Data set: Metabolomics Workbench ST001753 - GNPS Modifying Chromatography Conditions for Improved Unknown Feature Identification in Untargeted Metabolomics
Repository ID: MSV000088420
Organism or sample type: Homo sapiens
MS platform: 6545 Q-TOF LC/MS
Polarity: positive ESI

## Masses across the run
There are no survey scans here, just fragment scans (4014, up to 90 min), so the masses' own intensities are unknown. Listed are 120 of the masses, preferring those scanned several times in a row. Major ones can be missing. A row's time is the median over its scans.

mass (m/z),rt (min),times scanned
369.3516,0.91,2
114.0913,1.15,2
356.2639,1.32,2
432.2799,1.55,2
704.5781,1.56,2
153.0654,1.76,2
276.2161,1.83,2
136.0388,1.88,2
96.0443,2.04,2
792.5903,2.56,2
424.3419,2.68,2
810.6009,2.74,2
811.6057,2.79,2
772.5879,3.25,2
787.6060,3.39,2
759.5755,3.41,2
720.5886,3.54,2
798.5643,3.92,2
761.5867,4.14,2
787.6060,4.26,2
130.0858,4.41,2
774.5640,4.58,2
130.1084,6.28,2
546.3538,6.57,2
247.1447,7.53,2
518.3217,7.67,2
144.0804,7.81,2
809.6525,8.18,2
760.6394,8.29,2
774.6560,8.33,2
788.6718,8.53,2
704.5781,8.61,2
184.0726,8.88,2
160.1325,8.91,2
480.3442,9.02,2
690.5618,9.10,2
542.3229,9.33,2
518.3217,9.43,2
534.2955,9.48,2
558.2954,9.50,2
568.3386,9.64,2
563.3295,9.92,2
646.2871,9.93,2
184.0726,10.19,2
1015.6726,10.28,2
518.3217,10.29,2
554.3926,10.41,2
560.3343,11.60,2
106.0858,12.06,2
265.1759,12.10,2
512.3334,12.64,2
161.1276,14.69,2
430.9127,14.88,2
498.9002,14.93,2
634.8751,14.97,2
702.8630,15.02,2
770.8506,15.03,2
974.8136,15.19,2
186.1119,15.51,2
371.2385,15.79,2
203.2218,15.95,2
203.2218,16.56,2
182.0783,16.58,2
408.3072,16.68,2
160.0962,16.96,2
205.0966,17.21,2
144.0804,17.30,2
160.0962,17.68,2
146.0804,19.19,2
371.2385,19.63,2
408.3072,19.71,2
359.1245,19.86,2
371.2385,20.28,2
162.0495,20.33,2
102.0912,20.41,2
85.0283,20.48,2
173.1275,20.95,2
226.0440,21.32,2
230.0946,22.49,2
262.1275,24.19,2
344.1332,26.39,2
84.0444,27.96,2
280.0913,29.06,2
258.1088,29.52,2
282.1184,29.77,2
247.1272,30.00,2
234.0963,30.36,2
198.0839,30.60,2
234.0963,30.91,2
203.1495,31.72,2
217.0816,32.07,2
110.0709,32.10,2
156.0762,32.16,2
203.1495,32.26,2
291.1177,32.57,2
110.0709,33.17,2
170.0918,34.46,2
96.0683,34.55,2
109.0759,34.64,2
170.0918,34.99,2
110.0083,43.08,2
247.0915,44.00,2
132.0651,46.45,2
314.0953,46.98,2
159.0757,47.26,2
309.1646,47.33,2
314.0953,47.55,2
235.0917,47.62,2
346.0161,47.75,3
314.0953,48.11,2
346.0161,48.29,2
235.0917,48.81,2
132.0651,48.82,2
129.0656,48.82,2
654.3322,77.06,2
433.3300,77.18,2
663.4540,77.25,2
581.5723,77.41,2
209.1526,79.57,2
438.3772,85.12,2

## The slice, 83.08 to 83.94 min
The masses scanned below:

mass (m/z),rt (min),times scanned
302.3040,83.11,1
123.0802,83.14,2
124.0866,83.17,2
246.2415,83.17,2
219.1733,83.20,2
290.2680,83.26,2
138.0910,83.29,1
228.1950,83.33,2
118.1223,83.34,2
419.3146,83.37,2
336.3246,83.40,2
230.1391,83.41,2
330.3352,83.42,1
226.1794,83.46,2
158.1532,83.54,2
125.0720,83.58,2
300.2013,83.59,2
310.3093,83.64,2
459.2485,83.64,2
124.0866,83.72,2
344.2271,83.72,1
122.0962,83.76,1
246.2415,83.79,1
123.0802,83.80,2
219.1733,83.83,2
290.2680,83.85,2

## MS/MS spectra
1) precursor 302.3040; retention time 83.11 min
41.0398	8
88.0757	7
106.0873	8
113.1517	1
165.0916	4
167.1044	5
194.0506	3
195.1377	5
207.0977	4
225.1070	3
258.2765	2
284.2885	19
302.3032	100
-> Ion C18H40NO2+, likely [M+H]+ of C18H39NO2; structure open.

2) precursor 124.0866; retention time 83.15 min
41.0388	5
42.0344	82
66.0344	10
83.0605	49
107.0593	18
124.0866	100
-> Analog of 2,3,5-Trimethylpyrazine (Cc1cnc(C)c(C)n1); mass difference +0.9952, +N -CH. Ion C6H10N3+, neutral C6H9N3. The link is tentative.
Peaks:
124.0866 = C6H10N3+ (precursor)
107.0593 = C6H7N2+ loss of NH3
83.0605 = C4H7N2+ loss of C2H3N
66.0344 = C4H4N+ loss of C2H6N2
42.0344 = C2H4N+ loss of C4H6N2
41.0388 = C3H5+ loss of C3H5N3

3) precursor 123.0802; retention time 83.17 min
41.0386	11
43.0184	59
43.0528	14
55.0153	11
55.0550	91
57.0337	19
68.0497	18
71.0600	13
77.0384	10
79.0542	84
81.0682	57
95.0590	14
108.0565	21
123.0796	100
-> Ion C8H11O+, likely [M+H]+ of C8H10O; structure open.
Peaks:
123.0796 = C8H11O+ (precursor)
108.0565 = C7H8O+•
79.0542 = C6H7+ loss of C2H4O
77.0384 = C6H5+ loss of C2H6O
57.0337 = C3H5O+ loss of C5H6
55.0550 = C4H7+ loss of C4H4O
43.0184 = C2H3O+ loss of C6H8
41.0386 = C3H5+ loss of C5H6O
Chance of each structure for C8H10O [M+H]+:
2,3-dimethylphenol, Cc1cccc(O)c1C: 22%
3,4-Xylenol, Cc1ccc(O)cc1C: 13%
2,6-Xylenol, Cc1cccc(C)c1O: 10%
2,4-dimethylphenol, Cc1ccc(O)c(C)c1: 9%
something else: 46%

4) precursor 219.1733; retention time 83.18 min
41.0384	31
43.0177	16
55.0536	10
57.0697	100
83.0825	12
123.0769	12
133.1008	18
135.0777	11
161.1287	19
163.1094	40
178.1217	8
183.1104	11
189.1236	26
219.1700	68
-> Low-mass fragments fit 133.1008 C10H13+, 57.0697 C4H9+, 55.0536 C4H7+, 43.0177 C2H3O+, 41.0384 C3H5+. No confident formula. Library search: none.

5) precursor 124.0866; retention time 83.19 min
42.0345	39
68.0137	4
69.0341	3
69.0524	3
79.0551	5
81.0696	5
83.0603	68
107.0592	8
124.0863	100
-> The ion is C6H10N3+.
Peaks:
124.0863 = C6H10N3+ (precursor)
107.0592 = C6H7N2+ loss of NH3
83.0603 = C4H7N2+ loss of C2H3N
42.0345 = C2H4N+ loss of C4H6N2

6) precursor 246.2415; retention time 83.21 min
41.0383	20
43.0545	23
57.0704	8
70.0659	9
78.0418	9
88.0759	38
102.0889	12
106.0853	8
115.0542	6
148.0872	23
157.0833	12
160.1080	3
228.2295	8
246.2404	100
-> Low-mass fragments fit 106.0853 C4H12NO2+, 88.0759 C4H10NO+, 57.0704 C4H9+, 43.0545 C3H7+, 41.0383 C3H5+. No confident formula. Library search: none.

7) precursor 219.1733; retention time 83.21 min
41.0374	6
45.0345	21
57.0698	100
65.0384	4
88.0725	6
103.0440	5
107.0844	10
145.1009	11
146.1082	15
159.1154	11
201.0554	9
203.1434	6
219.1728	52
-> The ion is C15H23O+.
Peaks:
219.1728 = C15H23O+ (precursor)
203.1434 = C14H19O+ loss of CH4
146.1082 = C11H14+•
145.1009 = C11H13+ loss of C4H10O
107.0844 = C8H11+ loss of C7H12O
65.0384 = C5H5+ loss of C10H18O
57.0698 = C4H9+ loss of C11H14O
Chance of each structure for C15H22O [M+H]+:
3,5-Di-tert-butylbenzaldehyde, CC(C)(C)c1cc(C=O)cc(C(C)(C)C)c1: 29%
something else: 71%

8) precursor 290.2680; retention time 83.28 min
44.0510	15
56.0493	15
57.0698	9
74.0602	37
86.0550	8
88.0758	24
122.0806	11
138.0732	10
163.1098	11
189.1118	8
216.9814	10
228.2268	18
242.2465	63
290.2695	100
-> Best ion formula, uncertain: C16H36NO3+.
Peaks:
290.2695 = C16H36NO3+ (precursor)
242.2465 = C15H32NO+ loss of CH4O2
122.0806 = C4H12NO3+ loss of C12H24
88.0758 = C4H10NO+
74.0602 = C3H8NO+
57.0698 = C4H9+
56.0493 = C3H6N+

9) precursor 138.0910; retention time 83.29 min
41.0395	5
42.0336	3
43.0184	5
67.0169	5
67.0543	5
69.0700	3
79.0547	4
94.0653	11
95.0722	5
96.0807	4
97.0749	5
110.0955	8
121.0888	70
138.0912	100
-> Ion C8H12NO+, likely [M+H]+ of C8H11NO; structure open.
Peaks:
138.0912 = C8H12NO+ (precursor)
121.0888 = C8H11N+•
110.0955 = C7H12N+ loss of CO
96.0807 = C6H10N+ loss of C2H2O
94.0653 = C6H8N+ loss of C2H4O
79.0547 = C6H7+ loss of C2H5NO
69.0700 = C5H9+ loss of C3H3NO
67.0543 = C5H7+ loss of C3H5NO
67.0169 = C4H3O+ loss of C4H9N
43.0184 = C2H3O+ loss of C6H9N
42.0336 = C2H4N+ loss of C6H8O
41.0395 = C3H5+ loss of C5H7NO
Chance of each structure:
2,4,6-Trimethylpyridine 1-oxide, Cc1cc(C)[n+]([O-])c(C)c1 as [M+H]+: 25%
1-hydroxy-2,4,5-trimethylpyridin-1-ium, Cc1cc(C)[n+](O)cc1C as [M]+: 13%
1-hydroxy-2,3,6-trimethylpyridin-1-ium, Cc1ccc(C)[n+](O)c1C as [M]+: 9%
1-hydroxy-2,3,4-trimethylpyridin-1-ium, Cc1cc[n+](O)c(C)c1C as [M]+: 7%
2,3,5-trimethyl-1-oxidopyridin-1-ium, Cc1cc(C)c(C)[n+]([O-])c1 as [M+H]+: 4%
something else: 42%

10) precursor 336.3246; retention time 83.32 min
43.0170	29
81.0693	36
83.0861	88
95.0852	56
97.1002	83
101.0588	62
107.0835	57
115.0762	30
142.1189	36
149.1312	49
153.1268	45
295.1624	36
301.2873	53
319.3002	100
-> The ion is C22H42NO+.
Peaks:
319.3002 = C22H39O+ loss of NH3
301.2873 = C22H37+ loss of H2O + NH3
153.1268 = C10H17O+ loss of C12H25N
149.1312 = C11H17+ loss of C11H25NO
97.1002 = C7H13+
95.0852 = C7H11+
83.0861 = C6H11+
81.0693 = C6H9+
43.0170 = C2H3O+

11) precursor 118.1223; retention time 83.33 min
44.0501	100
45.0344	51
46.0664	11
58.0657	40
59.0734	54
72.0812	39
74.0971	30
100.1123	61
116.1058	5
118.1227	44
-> [M+H]+ of N,N-Diethylethanolamine (C6H15NO); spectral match. CCN(CC)CCO.
Peaks:
118.1227 = C6H16NO+ (precursor)
100.1123 = C6H14N+ loss of H2O
74.0971 = C4H12N+ loss of C2H4O
72.0812 = C4H10N+ loss of C2H6O
58.0657 = C3H8N+ loss of C3H8O
45.0344 = C2H5O+ loss of C4H11N
44.0501 = C2H6N+ loss of C4H10O

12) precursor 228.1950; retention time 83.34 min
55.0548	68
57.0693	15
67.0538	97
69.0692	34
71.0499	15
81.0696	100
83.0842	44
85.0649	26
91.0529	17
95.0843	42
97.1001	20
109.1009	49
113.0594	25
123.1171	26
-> The ion is C13H26NO2+.
Peaks:
123.1171 = C9H15+ loss of C4H11NO2
113.0594 = C6H9O2+ loss of C7H17N
109.1009 = C8H13+ loss of C5H13NO2
97.1001 = C7H13+ loss of C6H13NO2
85.0649 = C5H9O+ loss of C8H17NO
81.0696 = C6H9+ loss of C7H17NO2
71.0499 = C4H7O+ loss of C9H19NO
69.0692 = C5H9+ loss of C8H17NO2
67.0538 = C5H7+ loss of C8H19NO2
57.0693 = C4H9+ loss of C9H17NO2
55.0548 = C4H7+ loss of C9H19NO2

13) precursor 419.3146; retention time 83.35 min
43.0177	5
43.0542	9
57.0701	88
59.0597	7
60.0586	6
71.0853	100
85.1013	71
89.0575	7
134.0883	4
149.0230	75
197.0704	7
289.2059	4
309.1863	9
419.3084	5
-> [M+H]+ of Bis(3,5,5-trimethylhexyl) phthalate (C26H42O4); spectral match. CC(CCOC(=O)c1ccccc1C(=O)OCCC(C)CC(C)(C)C)CC(C)(C)C Isomers are not excluded.
Peaks:
149.0230 = C8H5O3+
85.1013 = C6H13+
71.0853 = C5H11+
57.0701 = C4H9+
43.0542 = C3H7+

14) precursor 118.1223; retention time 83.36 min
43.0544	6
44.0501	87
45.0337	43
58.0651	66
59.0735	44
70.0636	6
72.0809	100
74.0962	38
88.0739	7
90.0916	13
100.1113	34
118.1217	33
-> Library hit: N,N-Diethylethanolamine; C6H15NO; [M+H]+; CCN(CC)CCO.
Peaks:
118.1217 = C6H16NO+ (precursor)
100.1113 = C6H14N+ loss of H2O
74.0962 = C4H12N+ loss of C2H4O
72.0809 = C4H10N+ loss of C2H6O
58.0651 = C3H8N+ loss of C3H8O
45.0337 = C2H5O+ loss of C4H11N
44.0501 = C2H6N+ loss of C4H10O

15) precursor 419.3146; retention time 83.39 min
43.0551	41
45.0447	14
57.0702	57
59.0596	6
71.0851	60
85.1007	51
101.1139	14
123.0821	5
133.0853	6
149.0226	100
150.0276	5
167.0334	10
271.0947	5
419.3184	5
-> Neutral formula C26H42O4 ([M+H]+); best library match Bis(3,5,5-trimethylhexyl) phthalate, SMILES CC(CCOC(=O)c1ccccc1C(=O)OCCC(C)CC(C)(C)C)CC(C)(C)C. The isomer Diisononyl phthalate (CC(C)CCCCCCOC(=O)c1ccccc1C(=O)OCCCCCCC(C)C) fits about as well.
Peaks:
419.3184 = C26H43O4+ (precursor)
167.0334 = C8H7O4+
149.0226 = C8H5O3+
85.1007 = C6H13+
71.0851 = C5H11+
57.0702 = C4H9+
43.0551 = C3H7+

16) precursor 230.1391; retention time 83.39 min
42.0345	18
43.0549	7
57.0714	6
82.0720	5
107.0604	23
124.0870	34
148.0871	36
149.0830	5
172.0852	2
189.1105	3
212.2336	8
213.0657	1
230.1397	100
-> The ion is C12H16N5+. Class: Diazines.
Peaks:
230.1397 = C12H16N5+ (precursor)
148.0871 = C8H10N3+ loss of C4H6N2
124.0870 = C6H10N3+ loss of C6H6N2
107.0604 = C6H7N2+ loss of C6H9N3
43.0549 = C3H7+ loss of C9H9N5
42.0345 = C2H4N+ loss of C10H12N4

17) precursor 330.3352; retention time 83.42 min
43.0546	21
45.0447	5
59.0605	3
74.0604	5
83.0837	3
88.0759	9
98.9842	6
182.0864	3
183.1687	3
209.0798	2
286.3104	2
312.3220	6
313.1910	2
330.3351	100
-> Best ion formula, uncertain: C20H44NO2+.
Peaks:
330.3351 = C20H44NO2+ (precursor)
286.3104 = C18H40NO+ loss of C2H4O
88.0759 = C4H10NO+
74.0604 = C3H8NO+
43.0546 = C3H7+
Chance of each structure:
eicosanoate, CCCCCCCCCCCCCCCCCCCC(=O)O as [M+NH4]+: 22%
N,N-dimethyl-Safingol, CCCCCCCCCCCCCCCC(O)C(CO)N(C)C as [M+H]+: 4%
something else: 74%

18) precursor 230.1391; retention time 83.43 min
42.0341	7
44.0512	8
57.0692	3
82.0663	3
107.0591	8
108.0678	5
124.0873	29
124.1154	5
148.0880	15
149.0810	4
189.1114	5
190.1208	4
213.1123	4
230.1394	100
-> Best ion formula, uncertain: C12H16N5+. This spectrum alone may not be enough to confirm it.
Peaks:
230.1394 = C12H16N5+ (precursor)
213.1123 = C12H13N4+ loss of NH3
190.1208 = C10H14N4+•
149.0810 = C7H9N4+ loss of C5H7N
124.0873 = C6H10N3+ loss of C6H6N2
108.0678 = C6H8N2+•
57.0692 = C4H9+ loss of C8H7N5
42.0341 = C2H4N+ loss of C10H12N4

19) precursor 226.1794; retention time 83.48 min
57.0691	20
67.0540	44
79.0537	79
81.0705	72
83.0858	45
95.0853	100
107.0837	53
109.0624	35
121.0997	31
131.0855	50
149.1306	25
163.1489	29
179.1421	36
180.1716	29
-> The ion is C13H24NO2+.
Peaks:
179.1421 = C12H19O+ loss of CH5NO
131.0855 = C10H11+
95.0853 = C7H11+ loss of C6H13NO2
83.0858 = C6H11+ loss of C7H13NO2
81.0705 = C6H9+ loss of C7H15NO2
79.0537 = C6H7+ loss of C7H17NO2
67.0540 = C5H7+ loss of C8H17NO2
57.0691 = C4H9+ loss of C9H15NO2

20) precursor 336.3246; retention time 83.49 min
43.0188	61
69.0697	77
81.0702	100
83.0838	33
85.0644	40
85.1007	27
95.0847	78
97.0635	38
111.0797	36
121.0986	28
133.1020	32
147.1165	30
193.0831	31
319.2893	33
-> The ion is C22H42NO+. A better scan would help confirm this.

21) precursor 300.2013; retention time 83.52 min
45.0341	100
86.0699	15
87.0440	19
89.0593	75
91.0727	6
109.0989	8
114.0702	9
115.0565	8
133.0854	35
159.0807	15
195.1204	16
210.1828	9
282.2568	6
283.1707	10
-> [M+NH4]+ of C12H26O7, probably Hexaethylene glycol, OCCOCCOCCOCCOCCOCCO.
Peaks:
159.0807 = C11H11O+
133.0854 = C6H13O3+ (piece *CCOCCOCCO)
89.0593 = C4H9O2+ (piece *CCOCCO)
87.0440 = C4H7O2+
45.0341 = C2H5O+
Chance of each structure for C12H26O7 [M+NH4]+:
Hexaethylene glycol, OCCOCCOCCOCCOCCOCCO: 86%
something else: 14%

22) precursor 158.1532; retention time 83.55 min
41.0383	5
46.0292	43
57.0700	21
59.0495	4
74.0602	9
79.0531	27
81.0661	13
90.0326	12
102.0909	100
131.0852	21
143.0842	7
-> Ion C9H20NO+, likely [M+H]+ of C9H19NO; structure open.
Peaks:
102.0909 = C5H12NO+ loss of C4H8
79.0531 = C6H7+
74.0602 = C3H8NO+ loss of C6H12
59.0495 = C3H7O+ loss of C6H13N
57.0700 = C4H9+ loss of C5H11NO
46.0292 = CH4NO+ loss of C8H16
41.0383 = C3H5+ loss of C6H15NO

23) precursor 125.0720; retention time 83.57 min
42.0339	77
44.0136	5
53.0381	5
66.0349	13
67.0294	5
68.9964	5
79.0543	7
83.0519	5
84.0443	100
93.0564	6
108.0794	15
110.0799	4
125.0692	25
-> The ion is C6H9N2O+.
Peaks:
84.0443 = C4H6NO+ loss of C2H3N
67.0294 = C3H3N2+ loss of C3H6O
53.0381 = C4H5+ loss of C2H4N2O
44.0136 = CH2NO+ loss of C5H7N
42.0339 = C2H4N+ loss of C4H5NO

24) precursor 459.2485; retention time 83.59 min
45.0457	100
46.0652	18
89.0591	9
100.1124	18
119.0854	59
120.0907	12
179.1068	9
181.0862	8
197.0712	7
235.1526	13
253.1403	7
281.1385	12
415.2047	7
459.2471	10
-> Low-mass fragments fit 119.0854 C9H11+, 100.1124 C6H14N+, 89.0591 C4H9O2+, 46.0652 C2H8N+. No confident formula. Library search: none.

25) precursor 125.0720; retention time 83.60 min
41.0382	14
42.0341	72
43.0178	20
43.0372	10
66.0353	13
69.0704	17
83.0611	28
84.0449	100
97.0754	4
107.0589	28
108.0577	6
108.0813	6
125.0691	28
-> The ion is C6H9N2O+.
Peaks:
97.0754 = C5H9N2+ loss of CO
84.0449 = C4H6NO+ loss of C2H3N
83.0611 = C4H7N2+ loss of C2H2O
69.0704 = C5H9+ loss of CN2O
43.0178 = C2H3O+ loss of C4H6N2
42.0341 = C2H4N+ loss of C4H5NO
41.0382 = C3H5+ loss of C3H4N2O

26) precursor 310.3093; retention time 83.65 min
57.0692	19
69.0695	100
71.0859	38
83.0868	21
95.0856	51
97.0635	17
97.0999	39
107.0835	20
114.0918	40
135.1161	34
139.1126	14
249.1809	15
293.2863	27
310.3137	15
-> A weak lead: FA 20:1 amide, C20H39NO, [M+H]+.
Peaks:
135.1161 = C10H15+
114.0918 = C6H12NO+ loss of C14H28
95.0856 = C7H11+
71.0859 = C5H11+
69.0695 = C5H9+
57.0692 = C4H9+

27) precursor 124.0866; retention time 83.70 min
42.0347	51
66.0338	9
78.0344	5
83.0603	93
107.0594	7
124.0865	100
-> The ion is C6H10N3+.
Peaks:
124.0865 = C6H10N3+ (precursor)
107.0594 = C6H7N2+ loss of NH3
83.0603 = C4H7N2+ loss of C2H3N
78.0344 = C5H4N+ loss of CH6N2
66.0338 = C4H4N+ loss of C2H6N2
42.0347 = C2H4N+ loss of C4H6N2

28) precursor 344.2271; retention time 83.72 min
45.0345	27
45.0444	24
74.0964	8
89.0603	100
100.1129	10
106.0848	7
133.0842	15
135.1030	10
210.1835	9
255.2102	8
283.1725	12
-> Low-mass fragments fit 89.0603 C4H9O2+, 74.0964 C4H12N+. No confident formula. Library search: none.

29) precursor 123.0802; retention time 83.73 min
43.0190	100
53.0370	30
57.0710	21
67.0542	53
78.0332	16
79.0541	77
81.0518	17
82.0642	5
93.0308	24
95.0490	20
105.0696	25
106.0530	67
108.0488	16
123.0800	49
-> The ion is C8H11O+.

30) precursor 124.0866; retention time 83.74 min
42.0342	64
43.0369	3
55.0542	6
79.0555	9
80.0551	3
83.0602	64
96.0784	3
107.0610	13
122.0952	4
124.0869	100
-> The ion is C6H10N3+.
Peaks:
124.0869 = C6H10N3+ (precursor)
107.0610 = C6H7N2+ loss of NH3
83.0602 = C4H7N2+ loss of C2H3N
55.0542 = C4H7+ loss of C2H3N3
42.0342 = C2H4N+ loss of C4H6N2

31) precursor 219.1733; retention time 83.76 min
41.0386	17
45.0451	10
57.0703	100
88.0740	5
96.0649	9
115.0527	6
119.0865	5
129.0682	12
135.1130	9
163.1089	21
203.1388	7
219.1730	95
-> Best ion formula, uncertain: C15H23O+. A better scan would help confirm this.
Peaks:
219.1730 = C15H23O+ (precursor)
57.0703 = C4H9+ loss of C11H14O
41.0386 = C3H5+ loss of C12H18O
Chance of each structure for C15H22O [M+H]+:
3,5-Di-tert-butylbenzaldehyde, CC(C)(C)c1cc(C=O)cc(C(C)(C)C)c1: 15%
something else: 85%

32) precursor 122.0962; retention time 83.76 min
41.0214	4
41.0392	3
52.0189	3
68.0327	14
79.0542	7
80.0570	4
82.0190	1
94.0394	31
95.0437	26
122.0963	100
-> The ion is C8H12N+.

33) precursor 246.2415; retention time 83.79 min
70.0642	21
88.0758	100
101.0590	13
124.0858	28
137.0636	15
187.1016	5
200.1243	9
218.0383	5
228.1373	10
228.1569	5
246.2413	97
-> The ion is C14H32NO2+.
Peaks:
246.2413 = C14H32NO2+ (precursor)
101.0590 = C5H9O2+
88.0758 = C4H10NO+ loss of C10H22O
70.0642 = C4H8N+

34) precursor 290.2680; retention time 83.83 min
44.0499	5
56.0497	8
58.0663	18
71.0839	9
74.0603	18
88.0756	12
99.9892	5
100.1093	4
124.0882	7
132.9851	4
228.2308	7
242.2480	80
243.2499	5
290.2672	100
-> Ion C16H36NO3+, likely [M+H]+ of C16H35NO3; structure open.
Peaks:
290.2672 = C16H36NO3+ (precursor)
242.2480 = C15H32NO+ loss of CH4O2
228.2308 = C14H30NO+ loss of C2H6O2
88.0756 = C4H10NO+
74.0603 = C3H8NO+
56.0497 = C3H6N+
44.0499 = C2H6N+
Chance of each structure for C16H35NO3 [M+H]+:
N,N-bis(2-hydroxyethyl)dodecan-1-amine oxide, CCCCCCCCCCCC[N+]([O-])(CCO)CCO: 36%
something else: 64%

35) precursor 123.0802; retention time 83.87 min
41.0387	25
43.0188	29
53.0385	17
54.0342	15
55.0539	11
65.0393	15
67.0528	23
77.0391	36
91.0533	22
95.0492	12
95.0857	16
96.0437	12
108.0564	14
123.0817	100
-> Precursor loses CO to 95.0857, C2H4 to 95.0492, CH4O to 91.0533, C2H6O to 77.0391. Low-mass fragments fit 95.0857 C7H11+, 95.0492 C6H7O+, 91.0533 C7H7+, 77.0391 C6H5+, 65.0393 C5H5+, 55.0539 C4H7+, 54.0342 C3H4N+, 53.0385 C4H5+, 41.0387 C3H5+. No confident formula. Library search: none.

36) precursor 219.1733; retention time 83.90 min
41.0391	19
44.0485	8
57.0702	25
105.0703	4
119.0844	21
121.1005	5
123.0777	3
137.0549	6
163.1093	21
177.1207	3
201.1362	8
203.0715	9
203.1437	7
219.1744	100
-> Best ion formula, uncertain: C15H23O+.
Peaks:
219.1744 = C15H23O+ (precursor)
203.1437 = C14H19O+ loss of CH4
121.1005 = C9H13+ loss of C6H10O
119.0844 = C9H11+ loss of C6H12O
105.0703 = C8H9+ loss of C7H14O
57.0702 = C4H9+ loss of C11H14O
41.0391 = C3H5+ loss of C12H18O
Chance of each structure for C15H22O [M+H]+:
3,5-Di-tert-butylbenzaldehyde, CC(C)(C)c1cc(C=O)cc(C(C)(C)C)c1: 23%
something else: 77%

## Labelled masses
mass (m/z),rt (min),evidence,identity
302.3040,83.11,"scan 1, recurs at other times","probably C18H39NO2 [M+H]+ (perhaps background, or a peak's tail)"
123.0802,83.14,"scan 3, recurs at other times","probably C8H10O [M+H]+ (perhaps background, or a peak's tail)"
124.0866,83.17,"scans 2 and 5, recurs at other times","C6H10N3+ (perhaps background, or a peak's tail)"
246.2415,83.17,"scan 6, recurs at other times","unassigned (perhaps background, or a peak's tail)"
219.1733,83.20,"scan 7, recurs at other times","C15H23O+ (perhaps background, or a peak's tail)"
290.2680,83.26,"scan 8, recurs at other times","tentatively C16H36NO3+ (perhaps background, or a peak's tail)"
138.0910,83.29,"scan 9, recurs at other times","probably C8H11NO [M+H]+ (perhaps background, or a peak's tail)"
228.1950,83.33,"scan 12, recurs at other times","C13H26NO2+ (perhaps background, or a peak's tail)"
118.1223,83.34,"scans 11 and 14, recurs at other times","putatively N,N-Diethylethanolamine, C6H15NO [M+H]+, usually a lab contaminant (perhaps background, or a peak's tail)"
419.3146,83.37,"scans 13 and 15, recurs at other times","putatively Bis(3,5,5-trimethylhexyl) phthalate or an isomer, C26H42O4 [M+H]+, usually a lab contaminant (perhaps background, or a peak's tail)"
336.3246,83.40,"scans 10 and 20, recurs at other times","C22H42NO+ (perhaps background, or a peak's tail)"
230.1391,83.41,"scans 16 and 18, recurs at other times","C12H16N5+ (perhaps background, or a peak's tail)"
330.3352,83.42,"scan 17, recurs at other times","tentatively C20H44NO2+ (perhaps background, or a peak's tail)"
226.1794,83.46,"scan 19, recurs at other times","C13H24NO2+ (perhaps background, or a peak's tail)"
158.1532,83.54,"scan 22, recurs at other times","probably C9H19NO [M+H]+ (perhaps background, or a peak's tail)"
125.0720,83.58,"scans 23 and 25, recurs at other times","C6H9N2O+ (perhaps background, or a peak's tail)"
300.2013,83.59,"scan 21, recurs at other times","likely Hexaethylene glycol, C12H26O7 [M+NH4]+, usually a lab contaminant (perhaps background, or a peak's tail)"
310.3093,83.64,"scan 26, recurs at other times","tentatively FA 20:1 amide, C20H39NO [M+H]+, usually a lab contaminant (perhaps background, or a peak's tail)"
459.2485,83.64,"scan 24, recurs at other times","unassigned (perhaps background, or a peak's tail)"
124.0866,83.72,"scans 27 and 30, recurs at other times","C6H10N3+ (perhaps background, or a peak's tail)"
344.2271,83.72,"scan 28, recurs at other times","unassigned (perhaps background, or a peak's tail)"
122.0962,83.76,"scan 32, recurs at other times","probably C8H12N+ (perhaps background, or a peak's tail)"
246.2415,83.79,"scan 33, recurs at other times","C14H32NO2+ (perhaps background, or a peak's tail)"
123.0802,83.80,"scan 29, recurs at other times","probably C8H11O+ (perhaps background, or a peak's tail)"
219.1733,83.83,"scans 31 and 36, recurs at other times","tentatively C15H23O+ (perhaps background, or a peak's tail)"
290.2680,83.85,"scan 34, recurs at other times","probably C16H35NO3 [M+H]+ (perhaps background, or a peak's tail)"